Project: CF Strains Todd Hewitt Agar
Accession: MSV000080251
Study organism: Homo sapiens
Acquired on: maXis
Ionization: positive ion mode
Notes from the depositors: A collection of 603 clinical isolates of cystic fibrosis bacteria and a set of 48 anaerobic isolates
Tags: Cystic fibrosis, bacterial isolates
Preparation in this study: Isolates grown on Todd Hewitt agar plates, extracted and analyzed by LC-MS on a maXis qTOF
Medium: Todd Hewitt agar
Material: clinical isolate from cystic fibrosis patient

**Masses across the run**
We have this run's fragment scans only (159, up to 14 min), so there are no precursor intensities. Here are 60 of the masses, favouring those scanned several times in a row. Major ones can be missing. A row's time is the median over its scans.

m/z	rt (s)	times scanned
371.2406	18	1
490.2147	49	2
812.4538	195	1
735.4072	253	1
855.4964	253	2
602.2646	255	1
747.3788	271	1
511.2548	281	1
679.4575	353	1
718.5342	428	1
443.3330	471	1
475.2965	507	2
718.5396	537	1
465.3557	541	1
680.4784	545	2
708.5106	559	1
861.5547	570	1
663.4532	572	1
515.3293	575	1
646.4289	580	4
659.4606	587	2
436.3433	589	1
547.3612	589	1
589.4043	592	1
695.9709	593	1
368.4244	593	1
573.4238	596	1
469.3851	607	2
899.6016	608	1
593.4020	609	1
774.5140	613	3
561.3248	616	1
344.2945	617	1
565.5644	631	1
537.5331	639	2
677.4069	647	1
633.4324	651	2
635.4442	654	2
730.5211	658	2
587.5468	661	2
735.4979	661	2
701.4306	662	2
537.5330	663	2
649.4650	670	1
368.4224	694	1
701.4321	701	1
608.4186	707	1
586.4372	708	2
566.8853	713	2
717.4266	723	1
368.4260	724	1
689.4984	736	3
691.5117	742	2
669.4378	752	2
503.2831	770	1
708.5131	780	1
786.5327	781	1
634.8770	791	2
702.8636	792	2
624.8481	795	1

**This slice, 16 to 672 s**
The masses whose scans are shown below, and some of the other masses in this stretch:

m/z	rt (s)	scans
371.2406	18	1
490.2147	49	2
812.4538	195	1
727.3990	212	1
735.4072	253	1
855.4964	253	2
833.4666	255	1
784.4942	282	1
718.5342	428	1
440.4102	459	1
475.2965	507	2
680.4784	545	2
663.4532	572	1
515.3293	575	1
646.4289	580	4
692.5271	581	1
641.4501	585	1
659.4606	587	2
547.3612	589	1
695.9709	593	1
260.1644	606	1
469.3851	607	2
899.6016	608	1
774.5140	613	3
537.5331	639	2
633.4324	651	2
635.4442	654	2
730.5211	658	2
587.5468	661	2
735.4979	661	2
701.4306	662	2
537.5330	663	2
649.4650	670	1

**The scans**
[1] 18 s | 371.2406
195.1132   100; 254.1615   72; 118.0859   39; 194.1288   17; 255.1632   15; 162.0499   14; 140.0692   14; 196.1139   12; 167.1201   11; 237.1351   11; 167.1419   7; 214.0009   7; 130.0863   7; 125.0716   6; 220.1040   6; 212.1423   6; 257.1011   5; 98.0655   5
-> Small ions: 125.0716 C6H9N2O+, 118.0859 C5H12NO2+.

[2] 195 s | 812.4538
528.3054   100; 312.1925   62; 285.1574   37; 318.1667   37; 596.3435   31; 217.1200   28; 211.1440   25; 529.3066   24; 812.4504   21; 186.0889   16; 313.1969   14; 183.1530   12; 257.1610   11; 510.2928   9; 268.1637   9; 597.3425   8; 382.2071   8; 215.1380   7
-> C36H62N9O12+; most likely C36H61N9O12 as [M+H]+. No structure assigned. Confidence 0.78.
Peaks:
- 211.1440 C11H19N2O2+
- 215.1380 C10H19N2O3+
- 257.1610 C11H21N4O3+
- 812.4504 C36H62N9O12+ (precursor)

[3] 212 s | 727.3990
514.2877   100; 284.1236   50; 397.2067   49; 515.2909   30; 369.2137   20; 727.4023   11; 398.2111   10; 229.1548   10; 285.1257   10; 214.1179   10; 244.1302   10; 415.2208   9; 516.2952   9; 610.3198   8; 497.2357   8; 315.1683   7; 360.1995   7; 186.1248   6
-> Tentative composition C32H55N8O11+. Confidence 0.88.
Peaks:
- 214.1179 C9H16N3O3+
- 229.1548 C11H21N2O3+
- 727.4023 C32H55N8O11+ (precursor)

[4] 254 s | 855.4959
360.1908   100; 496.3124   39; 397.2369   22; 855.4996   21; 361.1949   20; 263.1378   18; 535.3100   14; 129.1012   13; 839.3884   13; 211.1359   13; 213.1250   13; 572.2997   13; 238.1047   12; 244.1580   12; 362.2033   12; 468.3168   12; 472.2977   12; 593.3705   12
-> Tentative composition C43H67N8O10+. Confidence 0.57.
Peaks:
- 129.1012 C6H13N2O+
- 263.1378 C14H19N2O3+
- 855.4996 C43H67N8O10+ (precursor)

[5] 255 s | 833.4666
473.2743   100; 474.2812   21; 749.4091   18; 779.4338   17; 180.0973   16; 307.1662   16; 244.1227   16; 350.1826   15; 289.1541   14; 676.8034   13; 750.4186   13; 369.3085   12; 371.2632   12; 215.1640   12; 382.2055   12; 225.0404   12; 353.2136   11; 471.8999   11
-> Losses from the precursor: 3 H2O to 779.4338.

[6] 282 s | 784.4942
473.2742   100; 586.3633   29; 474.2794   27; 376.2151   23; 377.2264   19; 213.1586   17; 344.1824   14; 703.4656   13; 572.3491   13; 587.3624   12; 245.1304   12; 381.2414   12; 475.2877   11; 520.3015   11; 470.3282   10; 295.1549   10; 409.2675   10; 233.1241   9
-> C41H66N7O8+; most likely C41H65N7O8 as [M+H]+. No structure assigned. This scan alone may not settle the call. Confidence 0.74.
Peaks:
- 213.1586 C11H21N2O2+
- 233.1241 C8H17N4O4+
- 245.1304 C19H17+
- 703.4656 C38H63N4O8+ loss of C3H3N3

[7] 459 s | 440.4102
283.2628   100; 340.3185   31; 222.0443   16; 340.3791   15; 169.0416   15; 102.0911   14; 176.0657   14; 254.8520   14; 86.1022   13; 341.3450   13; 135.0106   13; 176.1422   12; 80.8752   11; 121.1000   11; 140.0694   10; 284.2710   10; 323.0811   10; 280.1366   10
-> Tentative composition C27H54NO3+. This scan alone may not settle the call. Confidence 0.74.
Peaks:
- 102.0911 C5H12NO+
- 121.1000 C9H13+
- 140.0694 C7H10NO2+
- 176.1422 C12H18N+
- 283.2628 C18H35O2+
- 340.3185 C21H42NO2+

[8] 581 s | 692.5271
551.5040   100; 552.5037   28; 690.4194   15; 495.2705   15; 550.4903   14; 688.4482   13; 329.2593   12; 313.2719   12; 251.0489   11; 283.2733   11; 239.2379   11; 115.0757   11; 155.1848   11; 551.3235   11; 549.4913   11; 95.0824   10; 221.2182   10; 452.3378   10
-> Tentative composition C37H75NO8P+. Confidence 0.68. Likely class: Glycerophospholipids.
Peaks:
- 115.0757 C6H11O2+
- 239.2379 C16H31O+
- 313.2719 C19H37O3+
- 550.4903 C31H69NO4P+
- 551.5040 C35H67O4+

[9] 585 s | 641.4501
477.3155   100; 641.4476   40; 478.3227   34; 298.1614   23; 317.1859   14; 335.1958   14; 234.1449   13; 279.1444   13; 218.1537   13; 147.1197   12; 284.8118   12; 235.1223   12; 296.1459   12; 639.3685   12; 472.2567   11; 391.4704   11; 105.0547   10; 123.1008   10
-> Small ions: 105.0547 C4H9O3+.

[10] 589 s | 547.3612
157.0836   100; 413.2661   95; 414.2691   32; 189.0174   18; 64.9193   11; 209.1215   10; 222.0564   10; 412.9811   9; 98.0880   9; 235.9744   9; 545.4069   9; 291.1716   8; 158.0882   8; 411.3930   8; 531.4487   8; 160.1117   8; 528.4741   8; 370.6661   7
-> Small ions: 160.1117 C11H14N+.

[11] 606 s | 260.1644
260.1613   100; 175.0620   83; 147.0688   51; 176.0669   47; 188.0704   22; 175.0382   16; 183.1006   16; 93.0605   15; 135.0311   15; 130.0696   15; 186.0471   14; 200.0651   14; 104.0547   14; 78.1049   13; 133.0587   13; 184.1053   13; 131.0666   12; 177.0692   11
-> [M+H]+ of C16H21NO2; a weak lead is 2-heptyl-3-hydroxy-4(1H)-Quinolone, CCCCCCCc1nc2ccccc2c(O)c1O or something close to it.

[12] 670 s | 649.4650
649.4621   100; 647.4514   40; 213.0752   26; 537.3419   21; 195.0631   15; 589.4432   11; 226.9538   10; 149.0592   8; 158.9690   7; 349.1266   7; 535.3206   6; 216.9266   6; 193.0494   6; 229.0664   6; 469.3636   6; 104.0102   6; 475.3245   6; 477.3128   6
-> Tentative formulas, best first: C36H66NaO8+ 0.24. Losses from the precursor: C2H4O2 to 589.4432.

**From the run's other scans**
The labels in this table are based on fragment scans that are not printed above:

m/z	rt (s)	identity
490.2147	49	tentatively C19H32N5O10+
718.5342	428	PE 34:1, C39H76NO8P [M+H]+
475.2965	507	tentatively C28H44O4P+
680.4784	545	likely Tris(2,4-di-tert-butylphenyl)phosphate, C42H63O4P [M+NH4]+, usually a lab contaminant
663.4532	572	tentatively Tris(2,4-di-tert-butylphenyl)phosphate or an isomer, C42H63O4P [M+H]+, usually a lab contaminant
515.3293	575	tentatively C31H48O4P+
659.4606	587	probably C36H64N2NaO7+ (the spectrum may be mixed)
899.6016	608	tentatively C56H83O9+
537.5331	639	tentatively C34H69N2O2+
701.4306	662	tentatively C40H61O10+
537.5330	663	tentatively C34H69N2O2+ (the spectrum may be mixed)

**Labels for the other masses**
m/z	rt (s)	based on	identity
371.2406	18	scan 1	unknown
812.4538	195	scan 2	probably C36H61N9O12 [M+H]+
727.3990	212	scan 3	tentatively C32H55N8O11+
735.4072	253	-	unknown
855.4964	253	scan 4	tentatively C43H67N8O10+
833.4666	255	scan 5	unknown
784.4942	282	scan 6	probably C41H65N7O8 [M+H]+
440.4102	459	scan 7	tentatively C27H54NO3+
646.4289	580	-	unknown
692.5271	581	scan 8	tentatively C37H75NO8P+
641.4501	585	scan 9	unknown
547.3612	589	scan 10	unknown
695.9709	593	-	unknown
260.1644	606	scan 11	tentatively 2-heptyl-3-hydroxy-4(1H)-Quinolone or an isomer, C16H21NO2 [M+H]+
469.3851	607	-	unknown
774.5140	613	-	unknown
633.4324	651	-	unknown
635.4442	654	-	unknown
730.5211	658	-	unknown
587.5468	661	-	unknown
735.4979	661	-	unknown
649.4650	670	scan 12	unknown